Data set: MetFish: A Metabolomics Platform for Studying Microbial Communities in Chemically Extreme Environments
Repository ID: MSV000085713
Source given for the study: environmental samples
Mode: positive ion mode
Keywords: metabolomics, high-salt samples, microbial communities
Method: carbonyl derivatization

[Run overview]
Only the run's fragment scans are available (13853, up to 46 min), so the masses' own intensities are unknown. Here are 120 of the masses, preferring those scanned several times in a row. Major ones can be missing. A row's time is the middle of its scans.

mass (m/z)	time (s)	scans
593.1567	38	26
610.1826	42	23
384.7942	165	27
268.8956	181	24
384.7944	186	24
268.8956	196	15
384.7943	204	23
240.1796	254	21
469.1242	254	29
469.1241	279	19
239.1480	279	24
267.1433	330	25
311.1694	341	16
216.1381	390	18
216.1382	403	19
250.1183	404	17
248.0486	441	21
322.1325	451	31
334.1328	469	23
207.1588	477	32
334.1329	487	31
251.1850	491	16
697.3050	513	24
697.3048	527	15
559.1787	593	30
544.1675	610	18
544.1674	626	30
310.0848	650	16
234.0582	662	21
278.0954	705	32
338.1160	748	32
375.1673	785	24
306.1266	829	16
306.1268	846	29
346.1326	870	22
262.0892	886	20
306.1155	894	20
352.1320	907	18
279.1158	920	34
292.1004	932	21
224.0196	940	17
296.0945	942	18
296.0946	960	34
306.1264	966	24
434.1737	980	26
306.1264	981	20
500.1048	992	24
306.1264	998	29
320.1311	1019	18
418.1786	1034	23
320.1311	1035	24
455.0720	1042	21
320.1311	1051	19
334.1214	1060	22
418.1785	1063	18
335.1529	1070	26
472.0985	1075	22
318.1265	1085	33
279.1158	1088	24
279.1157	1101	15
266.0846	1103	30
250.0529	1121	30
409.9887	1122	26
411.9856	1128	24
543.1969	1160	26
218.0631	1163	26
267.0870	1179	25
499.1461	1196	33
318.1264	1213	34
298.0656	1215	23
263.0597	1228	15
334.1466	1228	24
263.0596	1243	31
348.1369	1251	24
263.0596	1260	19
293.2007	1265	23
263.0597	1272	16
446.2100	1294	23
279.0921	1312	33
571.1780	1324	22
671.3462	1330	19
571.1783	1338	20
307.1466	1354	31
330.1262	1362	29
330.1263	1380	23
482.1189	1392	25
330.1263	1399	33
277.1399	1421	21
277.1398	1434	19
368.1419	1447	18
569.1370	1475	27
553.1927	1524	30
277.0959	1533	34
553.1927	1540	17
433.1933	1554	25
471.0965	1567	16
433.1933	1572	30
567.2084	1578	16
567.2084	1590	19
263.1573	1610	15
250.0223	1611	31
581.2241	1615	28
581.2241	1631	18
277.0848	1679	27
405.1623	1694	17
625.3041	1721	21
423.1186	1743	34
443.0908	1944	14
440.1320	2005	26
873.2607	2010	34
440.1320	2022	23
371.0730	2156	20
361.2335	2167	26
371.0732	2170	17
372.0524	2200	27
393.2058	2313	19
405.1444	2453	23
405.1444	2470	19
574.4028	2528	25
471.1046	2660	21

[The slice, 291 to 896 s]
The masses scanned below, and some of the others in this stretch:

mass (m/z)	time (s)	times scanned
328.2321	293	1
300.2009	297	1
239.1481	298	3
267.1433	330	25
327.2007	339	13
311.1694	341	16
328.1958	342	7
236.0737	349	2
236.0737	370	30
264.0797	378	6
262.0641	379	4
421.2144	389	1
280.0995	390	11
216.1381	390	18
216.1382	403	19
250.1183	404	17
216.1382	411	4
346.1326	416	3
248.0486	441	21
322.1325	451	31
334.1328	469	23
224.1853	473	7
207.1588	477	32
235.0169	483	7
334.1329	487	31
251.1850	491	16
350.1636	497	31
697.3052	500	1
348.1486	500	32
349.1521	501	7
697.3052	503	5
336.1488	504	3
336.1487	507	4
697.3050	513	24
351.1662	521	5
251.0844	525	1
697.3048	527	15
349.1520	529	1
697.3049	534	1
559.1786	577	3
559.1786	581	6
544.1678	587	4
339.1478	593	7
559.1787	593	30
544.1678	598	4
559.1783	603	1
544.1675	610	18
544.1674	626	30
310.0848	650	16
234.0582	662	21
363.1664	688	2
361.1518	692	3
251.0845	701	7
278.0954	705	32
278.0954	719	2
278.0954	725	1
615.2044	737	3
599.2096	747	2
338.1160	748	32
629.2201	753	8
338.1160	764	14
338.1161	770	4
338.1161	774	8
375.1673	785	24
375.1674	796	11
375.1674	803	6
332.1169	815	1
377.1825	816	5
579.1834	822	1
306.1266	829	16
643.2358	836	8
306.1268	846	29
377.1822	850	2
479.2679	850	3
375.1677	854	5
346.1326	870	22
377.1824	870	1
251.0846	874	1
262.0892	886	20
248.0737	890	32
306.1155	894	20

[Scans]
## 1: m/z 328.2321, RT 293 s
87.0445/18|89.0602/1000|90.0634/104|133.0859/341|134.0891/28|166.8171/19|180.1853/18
Ion C14H34NO7+, likely [M+NH4]+ of C14H30O7; structure open. This scan alone may not settle the call. Estimated probability 0.82.
Peaks: 89.0602 C4H9O2+ | 133.0859 C6H13O3+
Candidates for C14H30O7 [M+NH4]+, with the chance of each: 0.39 CCOCCOCCOCCOCCOCCOCCO | 0.03 CCC(O)COCCOCCOCCOCCOCCO | 0.58 not listed

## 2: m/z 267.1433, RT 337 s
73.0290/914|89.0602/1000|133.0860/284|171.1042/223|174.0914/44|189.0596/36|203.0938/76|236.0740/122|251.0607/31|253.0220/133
Ion formula probably C11H23O7+. This spectrum alone may not be enough to confirm it. Estimated probability 0.63.
Peaks: 73.0290 C3H5O2+ | 89.0602 C4H9O2+ | 133.0860 C6H13O3+ | 203.0938 C9H15O5+

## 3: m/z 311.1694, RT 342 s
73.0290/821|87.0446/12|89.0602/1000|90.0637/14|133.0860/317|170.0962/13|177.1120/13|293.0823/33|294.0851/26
[M+H]+ of C13H26O8, probably O=COCCOCCOCCOCCOCCOCCO. Estimated probability 0.71.
Peaks: 73.0290 C3H5O2+ | 89.0602 C4H9O2+ (piece *CCOCCO) | 133.0860 C6H13O3+ (piece *CCOCCOCCO)
Candidates for C13H26O8 [M+H]+, with the chance of each: 0.71 O=COCCOCCOCCOCCOCCOCCO | 0.03 O=C(O)CCOCCOCCOCCOCCOCCO | 0.26 not listed

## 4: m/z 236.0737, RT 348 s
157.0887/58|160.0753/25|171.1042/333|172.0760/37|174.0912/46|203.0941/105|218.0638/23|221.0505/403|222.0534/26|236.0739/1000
Tentatively 5-(dimethylamino)naphthalene-1-sulfinic acid, CN(C)c1cccc2c(S(=O)O)cccc12 (C12H13NO2S, [M+H]+). Estimated probability 0.54.
Peaks: 160.0753 C10H10NO+ (loss of C2H4OS) | 172.0760 C11H10NO+ (loss of CH4OS) | 218.0638 C12H12NOS+ (loss of H2O)
Candidates for C12H13NO2S [M+H]+, with the chance of each: 0.54 5-(dimethylamino)naphthalene-1-sulfinic acid, CN(C)c1cccc2c(S(=O)O)cccc12 | 0.46 not listed

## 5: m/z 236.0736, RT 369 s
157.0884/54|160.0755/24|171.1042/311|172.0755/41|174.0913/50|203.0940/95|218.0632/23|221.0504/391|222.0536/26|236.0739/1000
Tentatively 5-(dimethylamino)naphthalene-1-sulfinic acid, CN(C)c1cccc2c(S(=O)O)cccc12 (C12H13NO2S, [M+H]+). Estimated probability 0.54.
Peaks: 160.0755 C10H10NO+ (loss of C2H4OS) | 172.0755 C11H10NO+ (loss of CH4OS) | 218.0632 C12H12NOS+ (loss of H2O)
Candidates for C12H13NO2S [M+H]+, with the chance of each: 0.54 5-(dimethylamino)naphthalene-1-sulfinic acid, CN(C)c1cccc2c(S(=O)O)cccc12 | 0.46 not listed

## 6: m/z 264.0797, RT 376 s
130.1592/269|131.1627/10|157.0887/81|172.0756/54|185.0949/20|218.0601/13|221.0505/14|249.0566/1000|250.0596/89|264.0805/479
Ion C12H14N3O2S+, likely [M+H]+ of C12H13N3O2S; structure open. Estimated probability 0.74.
Peaks: 172.0756 C11H10NO+ (loss of CH4N2OS) | 264.0805 C12H14N3O2S+ precursor
Candidates for C12H13N3O2S [M+H]+, with the chance of each: 0.13 CN(C)c1cccc2c(S(=O)(=O)N=N)cccc12 (in silico) | 0.87 not listed

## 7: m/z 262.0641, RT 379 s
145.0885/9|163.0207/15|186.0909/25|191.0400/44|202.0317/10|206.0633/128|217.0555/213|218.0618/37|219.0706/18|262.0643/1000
Ranked ion formulas (unconfirmed): C12H12N3O2S+ 0.82. Top candidate: [M+H]+ of C12H11N3O2S. Assuming C12H12N3O2S+: peaks explained: 206.0633 C11H12NOS+, 202.0317 C11H8NOS+, 186.0909 C12H12NO+, 163.0207 C9H7OS+. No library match.

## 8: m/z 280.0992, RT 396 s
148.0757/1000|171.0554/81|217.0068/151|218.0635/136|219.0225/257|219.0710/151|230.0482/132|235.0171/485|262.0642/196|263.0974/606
Ion C14H18NO3S+, likely [M+H]+ of C14H17NO3S; structure open. This scan alone may not settle the call. Estimated probability 0.77.
Peaks: 148.0757 C9H10NO+ | 218.0635 C12H12NOS+ (loss of C2H6O2)

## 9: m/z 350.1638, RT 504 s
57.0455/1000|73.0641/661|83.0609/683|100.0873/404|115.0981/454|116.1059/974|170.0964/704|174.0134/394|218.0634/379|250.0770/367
Ion formula probably C16H24N5O2S+. Estimated probability 0.76.
Peaks: 57.0455 C2H5N2+ | 73.0641 C4H9O+ | 83.0609 C4H7N2+ | 100.0873 C4H10N3+ | 115.0981 C4H11N4+ | 218.0634 C12H12NOS+ | 250.0770 C10H12N5OS+

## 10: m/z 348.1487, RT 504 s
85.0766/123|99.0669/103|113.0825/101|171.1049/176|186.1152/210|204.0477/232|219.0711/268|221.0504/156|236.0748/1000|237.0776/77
By mass alone: 85.0766 C4H9N2+. Ranked ion formulas (unconfirmed): C16H22N5O2S+ 0.17. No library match.

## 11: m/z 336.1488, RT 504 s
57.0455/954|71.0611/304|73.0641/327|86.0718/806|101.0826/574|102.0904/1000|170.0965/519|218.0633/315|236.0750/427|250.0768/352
Ion formula probably C15H22N5O2S+. Estimated probability 0.76.
Peaks: 57.0455 C2H5N2+ | 71.0611 C3H7N2+ | 73.0641 C4H9O+ | 86.0718 C3H8N3+ | 218.0633 C12H12NOS+ | 250.0768 C10H12N5OS+ (loss of C5H10O)

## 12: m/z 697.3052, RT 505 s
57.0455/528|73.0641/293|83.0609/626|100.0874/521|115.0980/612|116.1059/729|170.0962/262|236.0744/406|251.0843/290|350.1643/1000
By mass alone: 57.0455 C2H5N2+. No formula scored well. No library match.

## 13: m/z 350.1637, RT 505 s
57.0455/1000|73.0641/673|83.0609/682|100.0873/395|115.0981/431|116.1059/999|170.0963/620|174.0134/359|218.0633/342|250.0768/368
Ion formula probably C16H24N5O2S+. Estimated probability 0.76.
Peaks: 57.0455 C2H5N2+ | 73.0641 C4H9O+ | 83.0609 C4H7N2+ | 100.0873 C4H10N3+ | 115.0981 C4H11N4+ | 218.0633 C12H12NOS+ | 250.0768 C10H12N5OS+

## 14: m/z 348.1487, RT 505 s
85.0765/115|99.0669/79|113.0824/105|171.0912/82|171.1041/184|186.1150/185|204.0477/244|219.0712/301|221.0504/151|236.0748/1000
By mass alone: 85.0765 C4H9N2+. Ranked ion formulas (unconfirmed): C16H22N5O2S+ 0.18. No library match.

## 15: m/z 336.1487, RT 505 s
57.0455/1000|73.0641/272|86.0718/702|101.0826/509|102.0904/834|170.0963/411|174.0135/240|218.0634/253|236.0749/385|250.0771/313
Ion formula probably C15H22N5O2S+. Estimated probability 0.76.
Peaks: 57.0455 C2H5N2+ | 73.0641 C4H9O+ | 86.0718 C3H8N3+ | 218.0634 C12H12NOS+ | 250.0771 C10H12N5OS+ (loss of C5H10O)

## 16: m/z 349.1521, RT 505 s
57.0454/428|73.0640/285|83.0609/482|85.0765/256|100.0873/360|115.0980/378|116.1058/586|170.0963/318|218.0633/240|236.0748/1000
By mass alone: 85.0765 C4H9N2+, 57.0454 C2H5N2+. No formula scored well. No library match.

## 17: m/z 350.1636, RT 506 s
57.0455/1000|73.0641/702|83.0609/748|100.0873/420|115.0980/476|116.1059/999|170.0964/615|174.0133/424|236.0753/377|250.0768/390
Ion formula probably C16H24N5O2S+. Estimated probability 0.76.
Peaks: 57.0455 C2H5N2+ | 73.0641 C4H9O+ | 83.0609 C4H7N2+ | 100.0873 C4H10N3+ | 115.0980 C4H11N4+ | 250.0768 C10H12N5OS+

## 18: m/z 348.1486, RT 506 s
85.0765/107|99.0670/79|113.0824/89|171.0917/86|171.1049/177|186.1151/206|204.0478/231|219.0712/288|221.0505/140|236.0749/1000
By mass alone: 85.0765 C4H9N2+. Ranked ion formulas (unconfirmed): C16H22N5O2S+ 0.16. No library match.

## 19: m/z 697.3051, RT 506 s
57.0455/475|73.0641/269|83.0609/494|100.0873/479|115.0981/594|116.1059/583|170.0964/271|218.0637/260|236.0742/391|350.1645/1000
By mass alone: 57.0455 C2H5N2+. No formula scored well. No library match.

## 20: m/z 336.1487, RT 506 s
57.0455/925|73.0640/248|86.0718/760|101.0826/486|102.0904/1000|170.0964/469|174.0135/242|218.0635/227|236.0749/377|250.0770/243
Ion formula probably C15H22N5O2S+. Estimated probability 0.76.
Peaks: 57.0455 C2H5N2+ | 73.0640 C4H9O+ | 86.0718 C3H8N3+ | 218.0635 C12H12NOS+ | 250.0770 C10H12N5OS+ (loss of C5H10O)

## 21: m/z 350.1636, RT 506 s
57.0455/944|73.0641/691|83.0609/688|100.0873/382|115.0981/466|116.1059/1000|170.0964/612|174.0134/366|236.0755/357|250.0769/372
Ion formula probably C16H24N5O2S+. Estimated probability 0.76.
Peaks: 57.0455 C2H5N2+ | 73.0641 C4H9O+ | 83.0609 C4H7N2+ | 100.0873 C4H10N3+ | 115.0981 C4H11N4+ | 250.0769 C10H12N5OS+

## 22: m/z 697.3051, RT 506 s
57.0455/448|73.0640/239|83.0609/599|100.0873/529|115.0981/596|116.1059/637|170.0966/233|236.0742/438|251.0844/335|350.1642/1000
By mass alone: 57.0455 C2H5N2+. No formula scored well. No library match.

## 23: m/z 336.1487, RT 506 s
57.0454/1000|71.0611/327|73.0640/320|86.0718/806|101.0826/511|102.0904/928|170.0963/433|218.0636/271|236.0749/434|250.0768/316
Ion formula probably C15H22N5O2S+. Estimated probability 0.76.
Peaks: 57.0454 C2H5N2+ | 71.0611 C3H7N2+ | 73.0640 C4H9O+ | 86.0718 C3H8N3+ | 218.0636 C12H12NOS+ | 250.0768 C10H12N5OS+ (loss of C5H10O)

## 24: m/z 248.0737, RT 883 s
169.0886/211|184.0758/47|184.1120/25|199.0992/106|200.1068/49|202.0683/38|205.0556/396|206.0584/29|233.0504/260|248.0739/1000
Ion C13H14NO2S+, likely [M+H]+ of C13H13NO2S; structure open. Estimated probability 0.85.
Peaks: 184.0758 C12H10NO+ (loss of CH4OS) | 184.1120 C13H14N+ (loss of O2S) | 200.1068 C13H14NO+ (loss of OS) | 202.0683 C12H12NS+ (loss of CH2O2) | 248.0739 C13H14NO2S+ precursor

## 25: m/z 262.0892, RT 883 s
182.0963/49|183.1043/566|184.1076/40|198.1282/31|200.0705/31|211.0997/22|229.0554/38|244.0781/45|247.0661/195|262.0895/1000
Composition C14H16NO2S+; not identified further. Estimated probability 0.97.
Peaks: 182.0963 C13H12N+ (loss of CH4O2S) | 198.1282 C14H16N+ (loss of O2S) | 200.0705 C12H10NO2+ (loss of C2H6S) | 244.0781 C14H14NOS+ (loss of H2O) | 262.0895 C14H16NO2S+ precursor

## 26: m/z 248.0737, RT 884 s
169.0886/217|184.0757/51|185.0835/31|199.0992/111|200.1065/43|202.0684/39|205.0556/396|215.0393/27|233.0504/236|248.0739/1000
Ion C13H14NO2S+, likely [M+H]+ of C13H13NO2S; structure open. Estimated probability 0.85.
Peaks: 184.0757 C12H10NO+ (loss of CH4OS) | 200.1065 C13H14NO+ (loss of OS) | 202.0684 C12H12NS+ (loss of CH2O2) | 248.0739 C13H14NO2S+ precursor

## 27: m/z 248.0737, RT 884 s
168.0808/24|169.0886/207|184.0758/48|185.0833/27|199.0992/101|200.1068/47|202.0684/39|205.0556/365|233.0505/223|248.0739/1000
Composition C13H14NO2S+; not identified further. Estimated probability 0.92.
Peaks: 168.0808 C12H10N+ (loss of CH4O2S) | 184.0758 C12H10NO+ (loss of CH4OS) | 200.1068 C13H14NO+ (loss of OS) | 202.0684 C12H12NS+ (loss of CH2O2) | 248.0739 C13H14NO2S+ precursor

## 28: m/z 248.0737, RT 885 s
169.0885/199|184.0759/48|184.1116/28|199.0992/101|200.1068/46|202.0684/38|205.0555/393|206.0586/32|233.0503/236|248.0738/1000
Ion C13H14NO2S+, likely [M+H]+ of C13H13NO2S; structure open. Estimated probability 0.85.
Peaks: 184.0759 C12H10NO+ (loss of CH4OS) | 184.1116 C13H14N+ (loss of O2S) | 200.1068 C13H14NO+ (loss of OS) | 202.0684 C12H12NS+ (loss of CH2O2) | 248.0738 C13H14NO2S+ precursor

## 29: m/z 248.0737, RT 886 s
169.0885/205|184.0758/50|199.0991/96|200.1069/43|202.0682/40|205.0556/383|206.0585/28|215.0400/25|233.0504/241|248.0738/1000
Composition C13H14NO2S+; not identified further. Estimated probability 0.92.
Peaks: 184.0758 C12H10NO+ (loss of CH4OS) | 200.1069 C13H14NO+ (loss of OS) | 202.0682 C12H12NS+ (loss of CH2O2) | 248.0738 C13H14NO2S+ precursor

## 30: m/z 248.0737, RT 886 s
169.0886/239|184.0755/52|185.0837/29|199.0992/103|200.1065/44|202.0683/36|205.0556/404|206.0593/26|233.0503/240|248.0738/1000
Ion C13H14NO2S+, likely [M+H]+ of C13H13NO2S; structure open. Estimated probability 0.85.
Peaks: 184.0755 C12H10NO+ (loss of CH4OS) | 200.1065 C13H14NO+ (loss of OS) | 202.0683 C12H12NS+ (loss of CH2O2) | 248.0738 C13H14NO2S+ precursor

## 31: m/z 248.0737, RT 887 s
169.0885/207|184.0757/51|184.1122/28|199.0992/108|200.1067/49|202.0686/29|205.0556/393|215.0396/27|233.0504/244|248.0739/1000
Ion C13H14NO2S+, likely [M+H]+ of C13H13NO2S; structure open. Estimated probability 0.85.
Peaks: 184.0757 C12H10NO+ (loss of CH4OS) | 184.1122 C13H14N+ (loss of O2S) | 200.1067 C13H14NO+ (loss of OS) | 202.0686 C12H12NS+ (loss of CH2O2) | 248.0739 C13H14NO2S+ precursor

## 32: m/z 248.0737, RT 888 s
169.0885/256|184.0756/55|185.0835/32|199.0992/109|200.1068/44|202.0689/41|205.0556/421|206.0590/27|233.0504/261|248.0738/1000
Ion C13H14NO2S+, likely [M+H]+ of C13H13NO2S; structure open. Estimated probability 0.85.
Peaks: 184.0756 C12H10NO+ (loss of CH4OS) | 200.1068 C13H14NO+ (loss of OS) | 202.0689 C12H12NS+ (loss of CH2O2) | 248.0738 C13H14NO2S+ precursor

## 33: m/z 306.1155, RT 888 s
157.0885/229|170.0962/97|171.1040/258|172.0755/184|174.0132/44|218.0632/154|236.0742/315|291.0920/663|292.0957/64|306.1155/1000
Ion C16H20NO3S+, likely [M+H]+ of C16H19NO3S; structure open. Estimated probability 0.99.
Peaks: 172.0755 C11H10NO+ | 218.0632 C12H12NOS+ (loss of C4H8O2) | 306.1155 C16H20NO3S+ precursor
Candidates for C16H19NO3S [M+H]+, with the chance of each: 0.22 CC(=O)CCS(=O)(=O)c1cccc2c(N(C)C)cccc12 (in silico) | 0.78 not listed

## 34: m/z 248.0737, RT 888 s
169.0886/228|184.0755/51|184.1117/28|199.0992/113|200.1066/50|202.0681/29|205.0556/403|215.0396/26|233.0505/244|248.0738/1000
Composition C13H14NO2S+; not identified further. Estimated probability 0.92.
Peaks: 184.0755 C12H10NO+ (loss of CH4OS) | 184.1117 C13H14N+ (loss of O2S) | 200.1066 C13H14NO+ (loss of OS) | 202.0681 C12H12NS+ (loss of CH2O2) | 248.0738 C13H14NO2S+ precursor

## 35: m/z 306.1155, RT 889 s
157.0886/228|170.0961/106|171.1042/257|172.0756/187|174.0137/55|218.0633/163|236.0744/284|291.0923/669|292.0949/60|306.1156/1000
Ion C16H20NO3S+, likely [M+H]+ of C16H19NO3S; structure open. Estimated probability 0.99. Class: Naphthalenes.
Peaks: 172.0756 C11H10NO+ | 218.0633 C12H12NOS+ (loss of C4H8O2) | 306.1156 C16H20NO3S+ precursor
Candidates for C16H19NO3S [M+H]+, with the chance of each: 0.22 CC(=O)CCS(=O)(=O)c1cccc2c(N(C)C)cccc12 (in silico) | 0.78 not listed

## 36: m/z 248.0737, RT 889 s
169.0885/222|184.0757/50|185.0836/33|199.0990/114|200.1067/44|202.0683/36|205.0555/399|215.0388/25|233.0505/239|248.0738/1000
Ion C13H14NO2S+, likely [M+H]+ of C13H13NO2S; structure open. Estimated probability 0.85.
Peaks: 184.0757 C12H10NO+ (loss of CH4OS) | 200.1067 C13H14NO+ (loss of OS) | 202.0683 C12H12NS+ (loss of CH2O2) | 248.0738 C13H14NO2S+ precursor

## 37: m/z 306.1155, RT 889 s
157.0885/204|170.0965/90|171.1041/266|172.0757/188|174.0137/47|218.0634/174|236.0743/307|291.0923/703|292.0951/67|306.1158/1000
Ion C16H20NO3S+, likely [M+H]+ of C16H19NO3S; structure open. Estimated probability 0.99. Class: Naphthalenes.
Peaks: 172.0757 C11H10NO+ | 218.0634 C12H12NOS+ (loss of C4H8O2) | 306.1158 C16H20NO3S+ precursor
Candidates for C16H19NO3S [M+H]+, with the chance of each: 0.22 CC(=O)CCS(=O)(=O)c1cccc2c(N(C)C)cccc12 (in silico) | 0.78 not listed

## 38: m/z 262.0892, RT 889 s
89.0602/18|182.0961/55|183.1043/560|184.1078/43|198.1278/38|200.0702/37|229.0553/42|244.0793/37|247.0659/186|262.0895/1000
Composition C14H16NO2S+; not identified further. Estimated probability 0.97.
Peaks: 182.0961 C13H12N+ (loss of CH4O2S) | 198.1278 C14H16N+ (loss of O2S) | 200.0702 C12H10NO2+ (loss of C2H6S) | 244.0793 C14H14NOS+ (loss of H2O) | 262.0895 C14H16NO2S+ precursor

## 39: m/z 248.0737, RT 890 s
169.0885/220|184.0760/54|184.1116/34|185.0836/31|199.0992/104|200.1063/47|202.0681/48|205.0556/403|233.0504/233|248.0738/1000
Composition C13H14NO2S+; not identified further. Estimated probability 0.92.
Peaks: 184.0760 C12H10NO+ (loss of CH4OS) | 184.1116 C13H14N+ (loss of O2S) | 200.1063 C13H14NO+ (loss of OS) | 202.0681 C12H12NS+ (loss of CH2O2) | 248.0738 C13H14NO2S+ precursor

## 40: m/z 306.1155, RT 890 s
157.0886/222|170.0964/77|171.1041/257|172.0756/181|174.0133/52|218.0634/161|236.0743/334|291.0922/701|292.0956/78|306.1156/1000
Ion C16H20NO3S+, likely [M+H]+ of C16H19NO3S; structure open. Estimated probability 0.99.
Peaks: 172.0756 C11H10NO+ | 218.0634 C12H12NOS+ (loss of C4H8O2) | 306.1156 C16H20NO3S+ precursor
Candidates for C16H19NO3S [M+H]+, with the chance of each: 0.22 CC(=O)CCS(=O)(=O)c1cccc2c(N(C)C)cccc12 (in silico) | 0.78 not listed

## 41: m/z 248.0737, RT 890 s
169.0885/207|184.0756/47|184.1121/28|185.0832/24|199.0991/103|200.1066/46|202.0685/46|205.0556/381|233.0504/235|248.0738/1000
Composition C13H14NO2S+; not identified further. Estimated probability 0.92.
Peaks: 184.0756 C12H10NO+ (loss of CH4OS) | 184.1121 C13H14N+ (loss of O2S) | 200.1066 C13H14NO+ (loss of OS) | 202.0685 C12H12NS+ (loss of CH2O2) | 248.0738 C13H14NO2S+ precursor

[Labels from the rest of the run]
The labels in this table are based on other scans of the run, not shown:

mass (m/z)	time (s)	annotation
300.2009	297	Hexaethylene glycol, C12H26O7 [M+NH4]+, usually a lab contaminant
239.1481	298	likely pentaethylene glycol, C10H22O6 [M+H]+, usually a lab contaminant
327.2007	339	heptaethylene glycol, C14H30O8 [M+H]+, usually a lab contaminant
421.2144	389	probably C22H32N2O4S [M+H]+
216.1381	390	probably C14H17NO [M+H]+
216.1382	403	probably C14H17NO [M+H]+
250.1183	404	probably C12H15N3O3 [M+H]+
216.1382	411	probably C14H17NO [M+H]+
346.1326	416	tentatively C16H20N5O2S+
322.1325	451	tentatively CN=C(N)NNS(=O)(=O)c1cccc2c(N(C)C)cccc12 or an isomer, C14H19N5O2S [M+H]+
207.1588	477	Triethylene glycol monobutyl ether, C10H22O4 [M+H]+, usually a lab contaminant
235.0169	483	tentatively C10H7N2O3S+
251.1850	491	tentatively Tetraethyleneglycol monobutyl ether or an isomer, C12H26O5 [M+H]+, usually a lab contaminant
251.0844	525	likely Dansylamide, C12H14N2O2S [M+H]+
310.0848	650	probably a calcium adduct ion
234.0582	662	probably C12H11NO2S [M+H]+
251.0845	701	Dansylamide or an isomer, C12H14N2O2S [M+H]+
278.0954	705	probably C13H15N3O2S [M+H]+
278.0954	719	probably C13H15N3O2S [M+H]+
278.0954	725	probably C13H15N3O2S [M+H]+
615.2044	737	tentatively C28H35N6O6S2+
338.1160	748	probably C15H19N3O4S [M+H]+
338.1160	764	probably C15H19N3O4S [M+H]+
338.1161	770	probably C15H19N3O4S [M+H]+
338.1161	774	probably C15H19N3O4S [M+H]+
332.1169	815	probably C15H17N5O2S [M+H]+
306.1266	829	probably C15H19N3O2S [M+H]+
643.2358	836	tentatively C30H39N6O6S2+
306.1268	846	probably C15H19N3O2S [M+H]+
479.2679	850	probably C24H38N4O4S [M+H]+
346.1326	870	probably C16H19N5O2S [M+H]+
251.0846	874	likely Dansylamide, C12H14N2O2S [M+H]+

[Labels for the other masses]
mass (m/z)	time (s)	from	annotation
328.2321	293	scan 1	probably C14H30O7 [M+NH4]+
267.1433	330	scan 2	tentatively C11H23O7+
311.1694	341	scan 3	likely O=COCCOCCOCCOCCOCCOCCO, C13H26O8 [M+H]+, usually a lab contaminant
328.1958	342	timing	probably [M+NH4]+ of the molecule that gives 311.1694 (likely O=COCCOCCOCCOCCOCCOCCO), usually a lab contaminant
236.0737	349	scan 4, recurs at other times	tentatively 5-(dimethylamino)naphthalene-1-sulfinic acid, C12H13NO2S [M+H]+ (perhaps background, or a peak's tail)
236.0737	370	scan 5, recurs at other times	tentatively 5-(dimethylamino)naphthalene-1-sulfinic acid, C12H13NO2S [M+H]+ (perhaps background, or a peak's tail)
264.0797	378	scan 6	probably C12H13N3O2S [M+H]+
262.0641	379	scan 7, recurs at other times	unknown (perhaps background, or a peak's tail)
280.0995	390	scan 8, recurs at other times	probably C14H17NO3S [M+H]+ (perhaps background, or a peak's tail)
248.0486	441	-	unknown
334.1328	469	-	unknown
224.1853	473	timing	probably [M+NH4]+ of the molecule that gives 207.1588 (Triethylene glycol monobutyl ether), usually a lab contaminant
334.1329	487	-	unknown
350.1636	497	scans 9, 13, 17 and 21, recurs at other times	tentatively C16H24N5O2S+ (perhaps background, or a peak's tail)
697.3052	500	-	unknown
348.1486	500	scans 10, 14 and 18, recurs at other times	unknown (perhaps background, or a peak's tail)
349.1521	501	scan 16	unknown
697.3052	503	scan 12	unknown
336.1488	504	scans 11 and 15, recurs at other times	tentatively C15H22N5O2S+ (perhaps background, or a peak's tail)
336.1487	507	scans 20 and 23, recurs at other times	tentatively C15H22N5O2S+ (perhaps background, or a peak's tail)
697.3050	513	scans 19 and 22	unknown
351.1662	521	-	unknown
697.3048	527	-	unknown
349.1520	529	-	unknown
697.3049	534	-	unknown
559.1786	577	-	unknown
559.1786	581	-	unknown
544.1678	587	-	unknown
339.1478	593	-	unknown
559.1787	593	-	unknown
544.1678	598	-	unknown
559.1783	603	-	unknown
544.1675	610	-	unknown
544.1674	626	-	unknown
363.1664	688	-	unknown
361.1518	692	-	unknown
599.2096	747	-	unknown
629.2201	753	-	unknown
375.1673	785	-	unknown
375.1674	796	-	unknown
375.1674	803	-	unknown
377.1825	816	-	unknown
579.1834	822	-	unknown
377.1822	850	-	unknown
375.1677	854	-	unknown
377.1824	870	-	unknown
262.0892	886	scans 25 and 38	C14H16NO2S+
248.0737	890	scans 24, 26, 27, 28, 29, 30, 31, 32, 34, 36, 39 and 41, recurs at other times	probably C13H13NO2S [M+H]+ (perhaps background, or a peak's tail)
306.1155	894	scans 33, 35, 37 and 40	probably C16H19NO3S [M+H]+

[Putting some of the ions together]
- At 341 s, 2 masses probably come from one molecule, likely O=COCCOCCOCCOCCOCCOCCO (C13H26O8), usually a lab contaminant: 311.1694 [M+H]+ and 328.1958 [M+NH4]+.
- At 477 s, 2 masses probably come from one molecule, Triethylene glycol monobutyl ether (C10H22O4), usually a lab contaminant: 207.1588 [M+H]+ and 224.1853 [M+NH4]+.